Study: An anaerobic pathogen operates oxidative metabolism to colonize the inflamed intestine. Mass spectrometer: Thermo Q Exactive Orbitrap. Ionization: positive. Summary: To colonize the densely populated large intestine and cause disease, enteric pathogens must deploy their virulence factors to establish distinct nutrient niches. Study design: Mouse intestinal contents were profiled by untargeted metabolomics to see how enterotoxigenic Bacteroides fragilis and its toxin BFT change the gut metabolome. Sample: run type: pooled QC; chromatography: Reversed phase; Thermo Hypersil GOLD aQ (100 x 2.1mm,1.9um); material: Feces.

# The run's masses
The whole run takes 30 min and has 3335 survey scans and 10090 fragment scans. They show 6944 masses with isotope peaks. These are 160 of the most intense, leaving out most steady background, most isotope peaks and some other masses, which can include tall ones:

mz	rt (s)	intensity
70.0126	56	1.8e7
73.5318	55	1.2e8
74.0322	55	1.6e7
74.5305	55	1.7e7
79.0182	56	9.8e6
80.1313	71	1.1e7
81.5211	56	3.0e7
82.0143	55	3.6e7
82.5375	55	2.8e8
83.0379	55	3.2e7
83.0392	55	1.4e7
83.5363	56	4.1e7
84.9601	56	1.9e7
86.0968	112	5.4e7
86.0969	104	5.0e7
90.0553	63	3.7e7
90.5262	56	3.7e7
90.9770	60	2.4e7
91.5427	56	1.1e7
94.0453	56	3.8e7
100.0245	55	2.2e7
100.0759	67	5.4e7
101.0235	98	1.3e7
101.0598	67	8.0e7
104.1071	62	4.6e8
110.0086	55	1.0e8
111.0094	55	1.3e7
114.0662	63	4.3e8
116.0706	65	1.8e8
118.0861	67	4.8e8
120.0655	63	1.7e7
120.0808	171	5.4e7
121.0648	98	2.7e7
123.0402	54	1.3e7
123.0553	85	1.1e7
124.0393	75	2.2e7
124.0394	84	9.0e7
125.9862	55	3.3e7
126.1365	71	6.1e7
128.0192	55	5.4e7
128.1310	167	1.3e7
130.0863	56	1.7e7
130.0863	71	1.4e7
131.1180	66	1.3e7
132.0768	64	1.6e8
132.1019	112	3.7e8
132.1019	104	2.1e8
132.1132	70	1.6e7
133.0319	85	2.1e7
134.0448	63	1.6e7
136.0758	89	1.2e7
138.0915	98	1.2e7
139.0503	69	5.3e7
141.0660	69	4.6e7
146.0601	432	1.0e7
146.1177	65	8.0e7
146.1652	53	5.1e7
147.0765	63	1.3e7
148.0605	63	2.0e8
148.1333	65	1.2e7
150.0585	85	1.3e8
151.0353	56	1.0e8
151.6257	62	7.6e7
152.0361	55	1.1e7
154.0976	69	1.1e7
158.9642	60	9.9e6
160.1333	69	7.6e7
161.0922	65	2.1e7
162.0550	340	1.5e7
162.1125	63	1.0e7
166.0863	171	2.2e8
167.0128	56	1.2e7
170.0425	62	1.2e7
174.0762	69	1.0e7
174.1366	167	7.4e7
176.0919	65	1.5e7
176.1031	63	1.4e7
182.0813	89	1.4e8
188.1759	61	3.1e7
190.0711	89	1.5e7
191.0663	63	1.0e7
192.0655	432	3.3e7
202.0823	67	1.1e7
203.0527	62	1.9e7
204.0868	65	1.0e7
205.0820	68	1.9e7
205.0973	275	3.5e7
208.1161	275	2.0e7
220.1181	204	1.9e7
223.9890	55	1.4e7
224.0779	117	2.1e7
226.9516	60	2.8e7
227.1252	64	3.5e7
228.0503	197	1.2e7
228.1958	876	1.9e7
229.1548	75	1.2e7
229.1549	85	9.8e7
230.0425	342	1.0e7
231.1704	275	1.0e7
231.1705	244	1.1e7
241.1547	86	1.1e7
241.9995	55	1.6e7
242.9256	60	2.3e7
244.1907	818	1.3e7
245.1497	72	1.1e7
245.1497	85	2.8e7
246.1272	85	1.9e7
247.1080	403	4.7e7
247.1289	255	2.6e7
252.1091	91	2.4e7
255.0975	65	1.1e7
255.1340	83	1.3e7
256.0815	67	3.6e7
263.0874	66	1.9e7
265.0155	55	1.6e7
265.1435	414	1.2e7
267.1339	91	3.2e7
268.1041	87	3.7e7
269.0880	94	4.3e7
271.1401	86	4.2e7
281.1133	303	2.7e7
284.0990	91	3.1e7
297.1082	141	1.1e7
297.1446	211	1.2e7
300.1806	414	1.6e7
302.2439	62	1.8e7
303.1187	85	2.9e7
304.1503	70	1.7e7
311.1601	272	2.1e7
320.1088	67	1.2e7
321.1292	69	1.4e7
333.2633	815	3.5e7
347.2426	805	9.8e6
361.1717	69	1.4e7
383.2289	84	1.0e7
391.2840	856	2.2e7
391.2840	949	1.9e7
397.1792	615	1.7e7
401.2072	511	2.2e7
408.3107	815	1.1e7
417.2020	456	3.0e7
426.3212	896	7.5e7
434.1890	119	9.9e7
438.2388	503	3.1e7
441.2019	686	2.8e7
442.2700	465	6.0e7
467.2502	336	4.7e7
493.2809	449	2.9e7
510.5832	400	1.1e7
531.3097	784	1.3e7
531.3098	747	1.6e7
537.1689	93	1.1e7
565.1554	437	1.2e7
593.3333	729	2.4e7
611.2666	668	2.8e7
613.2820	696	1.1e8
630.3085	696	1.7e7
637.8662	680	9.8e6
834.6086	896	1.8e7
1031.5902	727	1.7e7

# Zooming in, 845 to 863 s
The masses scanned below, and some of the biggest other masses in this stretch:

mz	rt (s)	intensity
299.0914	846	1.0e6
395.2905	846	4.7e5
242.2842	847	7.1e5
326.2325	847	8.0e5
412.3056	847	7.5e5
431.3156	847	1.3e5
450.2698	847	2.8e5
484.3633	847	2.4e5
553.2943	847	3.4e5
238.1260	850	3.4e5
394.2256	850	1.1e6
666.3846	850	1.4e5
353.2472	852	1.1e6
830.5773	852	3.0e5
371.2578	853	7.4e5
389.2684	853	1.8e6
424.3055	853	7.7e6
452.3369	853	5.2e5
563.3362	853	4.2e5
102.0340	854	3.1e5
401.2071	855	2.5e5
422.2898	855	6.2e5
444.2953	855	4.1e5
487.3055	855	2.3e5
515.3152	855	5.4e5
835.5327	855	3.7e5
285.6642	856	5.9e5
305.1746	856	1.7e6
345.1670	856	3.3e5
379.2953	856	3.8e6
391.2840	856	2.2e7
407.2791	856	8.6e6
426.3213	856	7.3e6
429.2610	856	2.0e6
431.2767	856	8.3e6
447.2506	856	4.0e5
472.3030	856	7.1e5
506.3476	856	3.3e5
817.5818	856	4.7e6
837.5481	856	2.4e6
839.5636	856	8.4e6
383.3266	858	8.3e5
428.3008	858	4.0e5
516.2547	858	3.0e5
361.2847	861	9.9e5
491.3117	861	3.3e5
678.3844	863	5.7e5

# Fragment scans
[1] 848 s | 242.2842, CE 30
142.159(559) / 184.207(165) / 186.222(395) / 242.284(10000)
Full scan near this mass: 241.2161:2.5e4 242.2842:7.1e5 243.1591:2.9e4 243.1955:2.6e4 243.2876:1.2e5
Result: [M]+ of C16H36N: Tetrabutylammonium, CCCC[N+](CCCC)(CCCC)CCCC. Estimated probability 0.95. Class: Organonitrogen compounds.
Possible structures for C16H36N [M]+ (probability):
  Tetrabutylammonium, CCCC[N+](CCCC)(CCCC)CCCC, p=0.95
  none of these, p=0.05
Peaks:
  242.284: C16H36N+ precursor
  186.222: C12H28N+ (C4H8 lost)
  184.207: C12H26N+ (C4H10 lost)
  142.159: C9H20N+

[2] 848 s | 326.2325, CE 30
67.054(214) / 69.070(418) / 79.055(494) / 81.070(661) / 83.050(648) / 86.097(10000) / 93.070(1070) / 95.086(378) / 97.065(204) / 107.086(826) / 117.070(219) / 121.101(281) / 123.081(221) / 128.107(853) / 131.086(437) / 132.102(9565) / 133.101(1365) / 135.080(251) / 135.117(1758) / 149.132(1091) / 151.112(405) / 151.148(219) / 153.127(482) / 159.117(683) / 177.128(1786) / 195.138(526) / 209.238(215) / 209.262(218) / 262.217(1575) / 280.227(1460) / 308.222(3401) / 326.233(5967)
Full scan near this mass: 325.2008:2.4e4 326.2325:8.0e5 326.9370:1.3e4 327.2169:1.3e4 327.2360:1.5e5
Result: Ion C18H32NO4+, likely [M+H]+ of C18H31NO4; structure open. Estimated probability 0.70. Class: Carboxylic acids and derivatives.
Possible structures for C18H31NO4 [M+H]+ (probability):
  N-<9,10-dihydrojasmonoyl>-(S)-isoleucine, CCCCCC1C(=O)CCC1CC(=O)NC(C(=O)O)C(C)CC, p=0.21
  none of these, p=0.79
Peaks:
  326.233: C18H32NO4+ precursor
  308.222: C18H30NO3+ (H2O lost)
  280.227: C17H30NO2+ (CH2O2 lost)
  262.217: C17H28NO+ (CH2O2 + H2O lost)
  195.138: C12H19O2+
  177.128: C12H17O+
  159.117: C12H15+
  153.127: C10H17O+
  151.112: C10H15O+
  149.132: C11H17+
  135.117: C10H15+
  133.101: C10H13+
  132.102: C6H14NO2+
  131.086: C10H11+
  128.107: C7H14NO+
  107.086: C8H11+
  93.070: C7H9+
  86.097: C5H12N+
  83.050: C5H7O+
  81.070: C6H9+
  79.055: C6H7+
  69.070: C5H9+

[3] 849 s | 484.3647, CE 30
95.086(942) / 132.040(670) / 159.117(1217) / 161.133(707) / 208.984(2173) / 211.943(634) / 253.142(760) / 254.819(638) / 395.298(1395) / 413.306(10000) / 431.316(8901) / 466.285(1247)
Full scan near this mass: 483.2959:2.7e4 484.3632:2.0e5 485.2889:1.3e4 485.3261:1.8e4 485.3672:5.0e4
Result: Ion C27H50NO6+, likely [M+NH4]+ of C27H46O6; structure open. Estimated probability 0.91. Class: Steroids and steroid derivatives.
Possible structures for C27H46O6 [M+NH4]+ (probability):
  CC(CCC(O)C(C)C(=O)O)C1CCC2C3C(O)CC4CC(O)CCC4(C)C3CC(O)C12C, p=0.24
  CC(CCCC(CO)C(=O)O)C1CCC2C3C(O)CC4CC(O)CCC4(C)C3CC(O)C12C, p=0.13
  CC(CC(O)CC(C)C1CCC2C3C(O)CC4CC(O)CCC4(C)C3CC(O)C12C)C(=O)O, p=0.04
  CC(CCCC(C)C1CCC2C3C(O)CC4CC(O)C(O)CC4(C)C3CC(O)C12C)C(=O)O, p=0.03
  none of these, p=0.56
Peaks:
  431.316: C27H43O4+ (2 H2O + NH3 lost)
  413.306: C27H41O3+
  161.133: C12H17+
  159.117: C12H15+
  95.086: C7H11+

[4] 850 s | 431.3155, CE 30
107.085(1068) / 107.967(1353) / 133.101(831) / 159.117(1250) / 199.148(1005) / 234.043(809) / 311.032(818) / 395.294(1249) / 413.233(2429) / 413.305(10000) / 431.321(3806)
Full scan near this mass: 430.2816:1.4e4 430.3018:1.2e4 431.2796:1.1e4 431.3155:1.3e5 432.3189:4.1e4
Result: Elutes with scan 3, and the two masses fit one molecule, C27H46O6, as [M+NH4]+ there and [M+H-2H2O]+ here. The ion is then C27H43O4+.
Peaks:
  413.305: C27H41O3+ (H2O lost)
  395.294: C27H39O2+ (2 H2O lost)
  199.148: C15H19+
  159.117: C12H15+
  133.101: C10H13+
  107.085: C8H11+

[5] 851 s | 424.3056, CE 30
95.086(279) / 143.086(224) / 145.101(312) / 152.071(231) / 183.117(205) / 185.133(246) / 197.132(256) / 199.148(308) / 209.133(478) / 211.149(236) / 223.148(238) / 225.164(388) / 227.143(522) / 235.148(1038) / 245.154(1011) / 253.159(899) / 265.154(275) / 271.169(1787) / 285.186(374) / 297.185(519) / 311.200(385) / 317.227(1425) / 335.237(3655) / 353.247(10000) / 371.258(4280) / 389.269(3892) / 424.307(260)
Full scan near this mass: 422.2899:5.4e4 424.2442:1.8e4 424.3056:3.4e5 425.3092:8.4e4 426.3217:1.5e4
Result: [M+NH4]+ of C24H38O5; best candidate, uncertain: 7-Ketodeoxycholic acid, CC(CCC(=O)O)C1CCC2C3C(=O)CC4CC(O)CCC4(C)C3CC(O)C12C. Estimated probability 0.66. Class: Steroids and steroid derivatives.
Possible structures for C24H38O5 [M+NH4]+ (probability):
  7-Ketodeoxycholic acid, CC(CCC(=O)O)C1CCC2C3C(=O)CC4CC(O)CCC4(C)C3CC(O)C12C, p=0.66
  none of these, p=0.34
Peaks:
  424.307: C24H42NO5+ precursor
  389.269: C24H37O4+ (H2O + NH3 lost)
  371.258: C24H35O3+ (2 H2O + NH3 lost)
  353.247: C24H33O2+
  335.237: C24H31O+
  227.143: C16H19O+
  209.133: C16H17+

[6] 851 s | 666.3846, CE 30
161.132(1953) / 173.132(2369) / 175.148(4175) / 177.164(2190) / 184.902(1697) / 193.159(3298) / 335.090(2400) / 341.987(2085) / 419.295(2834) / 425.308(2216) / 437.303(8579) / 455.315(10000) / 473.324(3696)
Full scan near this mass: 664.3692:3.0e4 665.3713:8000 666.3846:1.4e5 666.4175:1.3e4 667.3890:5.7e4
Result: Ion C35H56NO11+, likely [M+NH4]+ of C35H52O11; structure open. Estimated probability 0.96.
Peaks:
  455.315: C29H43O4+
  193.159: C13H21O+
  177.164: C13H21+
  175.148: C13H19+
  173.132: C13H17+
  161.132: C12H17+

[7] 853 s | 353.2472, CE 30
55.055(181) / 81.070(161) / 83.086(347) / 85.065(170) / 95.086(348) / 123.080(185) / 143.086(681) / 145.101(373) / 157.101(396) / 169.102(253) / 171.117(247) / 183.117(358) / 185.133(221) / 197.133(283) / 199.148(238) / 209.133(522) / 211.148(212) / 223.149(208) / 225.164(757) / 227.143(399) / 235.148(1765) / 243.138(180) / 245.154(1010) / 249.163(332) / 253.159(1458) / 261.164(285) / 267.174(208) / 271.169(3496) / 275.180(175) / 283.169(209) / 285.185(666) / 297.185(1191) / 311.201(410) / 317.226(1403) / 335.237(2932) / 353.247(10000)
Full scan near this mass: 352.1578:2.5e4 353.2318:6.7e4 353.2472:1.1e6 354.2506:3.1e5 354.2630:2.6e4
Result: Appears at about the same time as scan 5, which has this ion among its fragments, so it may be a piece broken off in the ion source. Without that clue: The ion is C24H33O2+. Estimated probability 0.99. Class: Steroids and steroid derivatives.
Peaks:
  353.247: C24H33O2+ precursor
  335.237: C24H31O+ (H2O lost)
  317.226: C24H29+ (2 H2O lost)
  311.201: C21H27O2+ (C3H6 lost)
  297.185: C20H25O2+ (C4H8 lost)
  285.185: C19H25O2+ (C5H8 lost)
  283.169: C19H23O2+ (C5H10 lost)
  275.180: C21H23+
  271.169: C18H23O2+ (C6H10 lost)
  267.174: C19H23O+ (C5H10O lost)
  253.159: C18H21O+
  249.163: C19H21+
  245.154: C16H21O2+
  243.138: C16H19O2+
  235.148: C18H19+
  227.143: C16H19O+
  225.164: C17H21+
  223.149: C17H19+
  211.148: C16H19+
  209.133: C16H17+
  199.148: C15H19+
  197.133: C15H17+
  185.133: C14H17+
  183.117: C14H15+
  171.117: C13H15+
  169.102: C13H13+
  157.101: C12H13+
  145.101: C11H13+
  143.086: C11H11+
  123.080: C8H11O+
  95.086: C7H11+
  85.065: C5H9O+
  83.086: C6H11+
  81.070: C6H9+
  55.055: C4H7+

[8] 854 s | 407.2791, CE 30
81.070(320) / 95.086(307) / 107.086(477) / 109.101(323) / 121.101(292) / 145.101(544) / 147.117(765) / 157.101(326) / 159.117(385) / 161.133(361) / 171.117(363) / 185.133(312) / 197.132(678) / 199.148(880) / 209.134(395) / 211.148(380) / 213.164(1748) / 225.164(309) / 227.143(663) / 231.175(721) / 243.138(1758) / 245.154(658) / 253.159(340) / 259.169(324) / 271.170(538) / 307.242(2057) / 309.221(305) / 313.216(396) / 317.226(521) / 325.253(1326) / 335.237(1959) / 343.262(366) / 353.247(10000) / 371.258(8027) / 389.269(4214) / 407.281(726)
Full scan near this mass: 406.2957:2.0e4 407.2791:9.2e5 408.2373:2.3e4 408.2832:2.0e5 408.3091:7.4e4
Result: [M+H]+, C24H38O5, CC(CCC(=O)O)C1CCC2C3C(O)CC4CC(O)CCC4(C)C3CC(=O)C12C, 3-alpha-7-beta-12-keto [level 2]. Belongs to Lipids and lipid-like molecules > Steroids and steroid derivatives.
Peaks:
  407.281: C24H39O5+ precursor
  389.269: C24H37O4+ (H2O lost)
  371.258: C24H35O3+ (2 H2O lost)
  353.247: C24H33O2+ (3 H2O lost)
  335.237: C24H31O+
  325.253: C23H33O+
  317.226: C24H29+
  307.242: C23H31+
  245.154: C16H21O2+
  231.175: C16H23O+
  213.164: C16H21+
  211.148: C16H19+
  199.148: C15H19+
  197.132: C15H17+
  185.133: C14H17+
  171.117: C13H15+
  161.133: C12H17+
  159.117: C12H15+
  157.101: C12H13+
  147.117: C11H15+
  145.101: C11H13+
  121.101: C9H13+
  109.101: C8H13+
  107.086: C8H11+
  95.086: C7H11+
  81.070: C6H9+

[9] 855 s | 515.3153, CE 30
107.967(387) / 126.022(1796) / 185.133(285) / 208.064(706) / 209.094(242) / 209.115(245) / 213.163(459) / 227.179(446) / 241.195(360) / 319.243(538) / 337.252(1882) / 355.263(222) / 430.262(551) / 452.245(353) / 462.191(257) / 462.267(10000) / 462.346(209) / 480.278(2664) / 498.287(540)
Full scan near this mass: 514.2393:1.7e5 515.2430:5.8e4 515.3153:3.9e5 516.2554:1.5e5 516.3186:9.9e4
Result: Best ion formula, uncertain: C26H47N2O6S+. Estimated probability 0.79. Class: Steroids and steroid derivatives.
Peaks:
  480.278: C26H42NO5S+ (H2O + NH3 lost)
  462.267: C26H40NO4S+ (2 H2O + NH3 lost)
  430.262: C22H40NO5S+ (C4H7NO lost)
  227.179: C17H23+
  213.163: C16H21+
  208.064: C7H14NO4S+
  126.022: C2H8NO3S+

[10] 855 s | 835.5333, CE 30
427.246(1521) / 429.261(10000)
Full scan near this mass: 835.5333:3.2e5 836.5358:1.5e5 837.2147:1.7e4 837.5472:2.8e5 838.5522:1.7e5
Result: Elutes with scan 8, and the two masses fit one molecule, C24H38O5, as [M+H]+ there and [2M+Na]+ here. [2M+Na]+ of C24H38O5; best candidate, uncertain: 3-alpha-7-beta-12-keto, CC(CCC(=O)O)C1CCC2C3C(O)CC4CC(O)CCC4(C)C3CC(=O)C12C. Estimated probability 0.53. Class: Steroids and steroid derivatives. Another ion of the same compound would help confirm this.
Peaks:
  429.261: C24H38NaO5+
  427.246: C24H36NaO5+

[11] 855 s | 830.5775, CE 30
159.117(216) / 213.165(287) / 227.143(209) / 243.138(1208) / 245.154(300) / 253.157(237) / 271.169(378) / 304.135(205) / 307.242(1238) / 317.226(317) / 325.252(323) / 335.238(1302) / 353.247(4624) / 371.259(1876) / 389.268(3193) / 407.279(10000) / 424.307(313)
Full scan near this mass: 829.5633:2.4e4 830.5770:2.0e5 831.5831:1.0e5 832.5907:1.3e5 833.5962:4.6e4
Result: Appears at about the same time as scan 5, and the two masses fit one molecule, C24H38O5, as [M+NH4]+ there and [2M+NH4]+ here. Going by this scan only: [2M+NH4]+ of C24H38O5; best candidate, uncertain: 3-alpha-7-beta-12-keto, CC(CCC(=O)O)C1CCC2C3C(O)CC4CC(O)CCC4(C)C3CC(=O)C12C. Estimated probability 0.53. Class: Steroids and steroid derivatives. Another ion of the same compound would help confirm this.
Peaks:
  407.279: C24H39O5+
  389.268: C24H37O4+
  371.259: C24H35O3+
  353.247: C24H33O2+
  335.238: C24H31O+
  307.242: C23H31+
  243.138: C16H19O2+

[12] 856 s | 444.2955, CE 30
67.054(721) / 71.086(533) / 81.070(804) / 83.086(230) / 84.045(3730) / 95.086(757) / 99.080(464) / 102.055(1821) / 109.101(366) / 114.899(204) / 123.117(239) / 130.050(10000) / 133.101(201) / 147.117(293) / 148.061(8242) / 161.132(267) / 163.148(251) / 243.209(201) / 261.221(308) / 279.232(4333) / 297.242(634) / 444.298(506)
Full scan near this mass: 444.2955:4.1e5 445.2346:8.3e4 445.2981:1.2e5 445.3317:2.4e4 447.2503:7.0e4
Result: Tentatively 2-(17-carboxyheptadecanoylamino)pentanedioic acid, O=C(O)CCCCCCCCCCCCCCCCC(=O)NC(CCC(=O)O)C(=O)O or a related isomer (C23H41NO7, [M+H]+). Estimated probability 0.52. Class: Carboxylic acids and derivatives.
Possible structures for C23H41NO7 [M+H]+ (probability):
  2-(17-carboxyheptadecanoylamino)pentanedioic acid, O=C(O)CCCCCCCCCCCCCCCCC(=O)NC(CCC(=O)O)C(=O)O, p=0.17
  O=C(O)CCC(NC(=O)CCCCCCCC1OC1CCCCCCCCO)C(=O)O (in silico), p=0.05
  CCCCCCC(O)CC1OC1CCCCCCCC(=O)NC(CCC(=O)O)C(=O)O (in silico), p=0.04
  none of these, p=0.74
Peaks:
  444.298: C23H42NO7+ precursor
  297.242: C18H33O3+
  279.232: C18H31O2+
  148.061: C5H10NO4+
  130.050: C5H8NO3+
  102.055: C4H8NO2+
  99.080: C6H11O+
  95.086: C7H11+
  84.045: C4H6NO+
  81.070: C6H9+
  71.086: C5H11+
  67.054: C5H7+

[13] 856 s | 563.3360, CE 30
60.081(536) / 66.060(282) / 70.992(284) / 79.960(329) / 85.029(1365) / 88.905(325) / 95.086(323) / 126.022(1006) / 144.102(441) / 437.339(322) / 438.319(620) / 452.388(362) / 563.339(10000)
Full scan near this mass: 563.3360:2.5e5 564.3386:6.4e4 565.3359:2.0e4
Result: Ion C27H51N2O8S+, likely [M+H]+ of C27H50N2O8S; structure open. A better scan would help confirm this. Estimated probability 0.88.
Possible structures for C27H50N2O8S [M+H]+ (probability):
  C[N+](C)(C)CC(CC(=O)[O-])OC(=O)CCCCCCCC=CCCCCCCCC(=O)NCCS(=O)(=O)O (in silico), p=0.15
  none of these, p=0.85
Peaks:
  563.339: C27H51N2O8S+ precursor
  437.339: C25H45N2O4+
  144.102: C7H14NO2+
  126.022: C2H8NO3S+
  95.086: C7H11+
  85.029: C4H5O2+
  60.081: C3H10N+

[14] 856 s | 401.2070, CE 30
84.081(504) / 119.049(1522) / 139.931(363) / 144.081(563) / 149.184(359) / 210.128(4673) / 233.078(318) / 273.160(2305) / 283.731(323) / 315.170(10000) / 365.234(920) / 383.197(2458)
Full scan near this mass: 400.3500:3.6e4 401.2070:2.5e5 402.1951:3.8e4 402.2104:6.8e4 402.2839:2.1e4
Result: Best ion formula, uncertain: C22H29N2O5+. Estimated probability 0.78.
Peaks:
  383.197: C22H27N2O4+ (H2O lost)
  315.170: C18H23N2O3+ (C4H6O2 lost)
  273.160: C16H21N2O2+
  210.128: C15H16N+
  144.081: C10H10N+
  119.049: C8H7O+
  84.081: C5H10N+

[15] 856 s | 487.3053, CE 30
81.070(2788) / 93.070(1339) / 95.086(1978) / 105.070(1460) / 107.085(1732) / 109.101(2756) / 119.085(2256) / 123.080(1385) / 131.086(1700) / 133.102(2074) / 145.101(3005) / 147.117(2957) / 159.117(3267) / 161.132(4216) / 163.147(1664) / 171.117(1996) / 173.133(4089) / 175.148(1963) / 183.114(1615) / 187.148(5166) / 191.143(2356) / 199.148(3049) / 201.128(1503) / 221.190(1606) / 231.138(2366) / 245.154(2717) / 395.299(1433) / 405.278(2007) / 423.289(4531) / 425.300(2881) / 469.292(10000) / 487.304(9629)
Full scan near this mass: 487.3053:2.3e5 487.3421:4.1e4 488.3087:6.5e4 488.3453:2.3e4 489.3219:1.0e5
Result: The ion is C29H43O6+. Estimated probability 0.96.
Peaks:
  487.304: C29H43O6+ precursor
  423.289: C28H39O3+ (CH2O2 + H2O lost)
  245.154: C16H21O2+
  231.138: C15H19O2+
  221.190: C15H25O+
  201.128: C14H17O+
  199.148: C15H19+
  191.143: C13H19O+
  187.148: C14H19+
  175.148: C13H19+
  173.133: C13H17+
  171.117: C13H15+
  161.132: C12H17+
  159.117: C12H15+
  147.117: C11H15+
  145.101: C11H13+
  133.102: C10H13+
  131.086: C10H11+
  123.080: C8H11O+
  119.085: C9H11+
  109.101: C8H13+
  107.085: C8H11+
  105.070: C8H9+
  95.086: C7H11+
  93.070: C7H9+
  81.070: C6H9+

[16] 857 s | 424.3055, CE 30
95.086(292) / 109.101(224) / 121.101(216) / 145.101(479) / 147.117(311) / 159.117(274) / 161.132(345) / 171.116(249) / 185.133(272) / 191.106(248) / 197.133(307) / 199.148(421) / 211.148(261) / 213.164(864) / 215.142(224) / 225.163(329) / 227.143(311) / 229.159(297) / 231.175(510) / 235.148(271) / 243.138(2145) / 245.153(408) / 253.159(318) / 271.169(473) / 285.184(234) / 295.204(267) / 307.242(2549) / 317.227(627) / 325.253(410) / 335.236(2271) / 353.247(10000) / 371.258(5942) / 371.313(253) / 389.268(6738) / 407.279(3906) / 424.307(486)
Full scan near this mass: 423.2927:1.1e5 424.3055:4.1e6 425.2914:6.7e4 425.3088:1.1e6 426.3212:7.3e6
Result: [M+NH4]+ of C24H38O5; best candidate, uncertain: 7-Ketodeoxycholic acid, CC(CCC(=O)O)C1CCC2C3C(=O)CC4CC(O)CCC4(C)C3CC(O)C12C. Estimated probability 0.61. Class: Steroids and steroid derivatives.
Possible structures for C24H38O5 [M+NH4]+ (probability):
  7-Ketodeoxycholic acid, CC(CCC(=O)O)C1CCC2C3C(=O)CC4CC(O)CCC4(C)C3CC(O)C12C, p=0.61
  none of these, p=0.39
Peaks:
  424.307: C24H42NO5+ precursor
  407.279: C24H39O5+ (NH3 lost)
  389.268: C24H37O4+ (H2O + NH3 lost)
  371.258: C24H35O3+ (2 H2O + NH3 lost)
  353.247: C24H33O2+
  335.236: C24H31O+
  325.253: C23H33O+
  307.242: C23H31+
  231.175: C16H23O+
  213.164: C16H21+
  199.148: C15H19+
  145.101: C11H13+

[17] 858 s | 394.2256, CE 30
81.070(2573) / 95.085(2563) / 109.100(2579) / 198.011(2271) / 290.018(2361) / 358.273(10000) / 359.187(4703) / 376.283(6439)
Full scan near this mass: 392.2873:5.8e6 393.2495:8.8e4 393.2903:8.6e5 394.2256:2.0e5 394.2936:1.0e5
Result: The ion is C18H36NO6S+. A better scan would help confirm this.

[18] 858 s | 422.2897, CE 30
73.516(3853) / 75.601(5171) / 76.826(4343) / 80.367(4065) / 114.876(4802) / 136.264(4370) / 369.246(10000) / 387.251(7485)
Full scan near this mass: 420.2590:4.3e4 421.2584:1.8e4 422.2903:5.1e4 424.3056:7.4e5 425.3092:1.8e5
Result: Best ion formula, uncertain: C24H40NO5+. Some main peaks are unassigned, so the spectrum may be mixed.

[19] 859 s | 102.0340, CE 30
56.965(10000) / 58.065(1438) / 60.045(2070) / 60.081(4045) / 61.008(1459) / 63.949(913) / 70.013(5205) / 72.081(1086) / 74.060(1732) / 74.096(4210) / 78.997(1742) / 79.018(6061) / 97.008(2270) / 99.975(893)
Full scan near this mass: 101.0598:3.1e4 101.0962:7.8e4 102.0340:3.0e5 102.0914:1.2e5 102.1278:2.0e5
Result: Formula: undetermined. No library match. The spectrum may be mixed.

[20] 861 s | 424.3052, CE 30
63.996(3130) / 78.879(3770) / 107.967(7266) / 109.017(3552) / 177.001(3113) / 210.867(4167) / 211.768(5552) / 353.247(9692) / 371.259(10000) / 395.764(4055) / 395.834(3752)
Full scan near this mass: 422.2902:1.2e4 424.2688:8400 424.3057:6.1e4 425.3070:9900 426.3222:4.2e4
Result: [M+NH4]+ of C24H38O5; best candidate, uncertain: 3-alpha-7-beta-12-keto, CC(CCC(=O)O)C1CCC2C3C(O)CC4CC(O)CCC4(C)C3CC(=O)C12C. Some main peaks are unassigned, so the spectrum may be mixed.

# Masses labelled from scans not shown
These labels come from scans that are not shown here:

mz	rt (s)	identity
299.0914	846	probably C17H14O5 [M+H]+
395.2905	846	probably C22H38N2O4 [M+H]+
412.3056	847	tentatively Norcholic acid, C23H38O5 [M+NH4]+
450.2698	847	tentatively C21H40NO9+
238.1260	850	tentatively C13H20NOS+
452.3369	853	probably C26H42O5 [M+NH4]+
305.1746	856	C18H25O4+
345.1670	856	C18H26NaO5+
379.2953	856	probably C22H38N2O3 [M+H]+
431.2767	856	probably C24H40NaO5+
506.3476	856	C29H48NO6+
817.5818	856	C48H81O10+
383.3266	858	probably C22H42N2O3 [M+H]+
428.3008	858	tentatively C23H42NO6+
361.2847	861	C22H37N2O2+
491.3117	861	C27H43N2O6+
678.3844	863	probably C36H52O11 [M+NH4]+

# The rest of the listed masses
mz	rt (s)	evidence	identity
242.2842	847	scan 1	Tetrabutylammonium, C16H36N [M]+, usually a lab contaminant
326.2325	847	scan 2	probably C18H31NO4 [M+H]+
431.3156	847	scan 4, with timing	probably [M+H-2H2O]+ of the molecule that gives 484.3633 (C27H46O6)
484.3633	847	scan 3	probably C27H46O6 [M+NH4]+
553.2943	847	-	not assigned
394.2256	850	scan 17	probably C18H36NO6S+
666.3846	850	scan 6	probably C35H52O11 [M+NH4]+
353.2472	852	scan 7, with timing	C24H33O2+, probably an in-source fragment of the molecule that gives 424.3055 (tentatively 7-Ketodeoxycholic acid)
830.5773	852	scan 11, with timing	tentatively 3-alpha-7-beta-12-keto, C24H38O5 [2M+NH4]+, though it may just be [2M+NH4]+ of the molecule that gives 424.3055 (tentatively 7-Ketodeoxycholic acid)
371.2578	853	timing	probably [M+H-2H2O]+ of the molecule that gives 424.3055 (tentatively 7-Ketodeoxycholic acid)
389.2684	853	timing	probably [M+H-H2O]+ of the molecule that gives 424.3055 (tentatively 7-Ketodeoxycholic acid)
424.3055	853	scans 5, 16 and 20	tentatively 7-Ketodeoxycholic acid, C24H38O5 [M+NH4]+
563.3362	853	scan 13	probably C27H50N2O8S [M+H]+
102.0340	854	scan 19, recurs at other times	not assigned (perhaps background, or a peak's tail)
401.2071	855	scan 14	tentatively C22H29N2O5+
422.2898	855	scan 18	tentatively C24H40NO5+ (the spectrum may be mixed)
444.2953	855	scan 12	tentatively 2-(17-carboxyheptadecanoylamino)pentanedioic acid or an isomer, C23H41NO7 [M+H]+
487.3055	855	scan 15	C29H43O6+
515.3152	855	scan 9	tentatively C26H47N2O6S+
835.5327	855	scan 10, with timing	probably [2M+Na]+ of the molecule that gives 407.2791 (putatively 3-alpha-7-beta-12-keto)
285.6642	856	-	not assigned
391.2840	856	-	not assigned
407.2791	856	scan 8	putatively 3-alpha-7-beta-12-keto, C24H38O5 [M+H]+
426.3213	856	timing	probably [M+NH4]+ of the molecule that gives 431.2767 (C24H40O5)
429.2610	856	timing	probably [M+Na]+ of the molecule that gives 407.2791 (putatively 3-alpha-7-beta-12-keto)
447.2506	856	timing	probably [M+K]+ of the molecule that gives 431.2767 (C24H40O5)
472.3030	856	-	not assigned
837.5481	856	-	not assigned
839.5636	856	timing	probably [2M+Na]+ of the molecule that gives 431.2767 (C24H40O5)
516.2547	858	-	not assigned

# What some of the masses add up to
- At 847 s, 2 masses probably come from one molecule, C27H46O6: 484.3633 [M+NH4]+ and 431.3156 [M+H-2H2O]+.
- At 853 s, 4 masses probably come from one molecule, tentatively 7-Ketodeoxycholic acid (C24H38O5): 424.3055 [M+NH4]+, 389.2684 [M+H-H2O]+, 371.2578 [M+H-2H2O]+ and 353.2472 fragment.
- At 856 s, 3 masses probably come from one molecule, putatively 3-alpha-7-beta-12-keto (C24H38O5): 407.2791 [M+H]+, 429.2610 [M+Na]+ and 835.5327 [2M+Na]+.
- At 856 s, 4 masses probably come from one molecule, C24H40O5: 431.2767 [M+Na]+, 426.3213 [M+NH4]+, 447.2506 [M+K]+ and 839.5636 [2M+Na]+.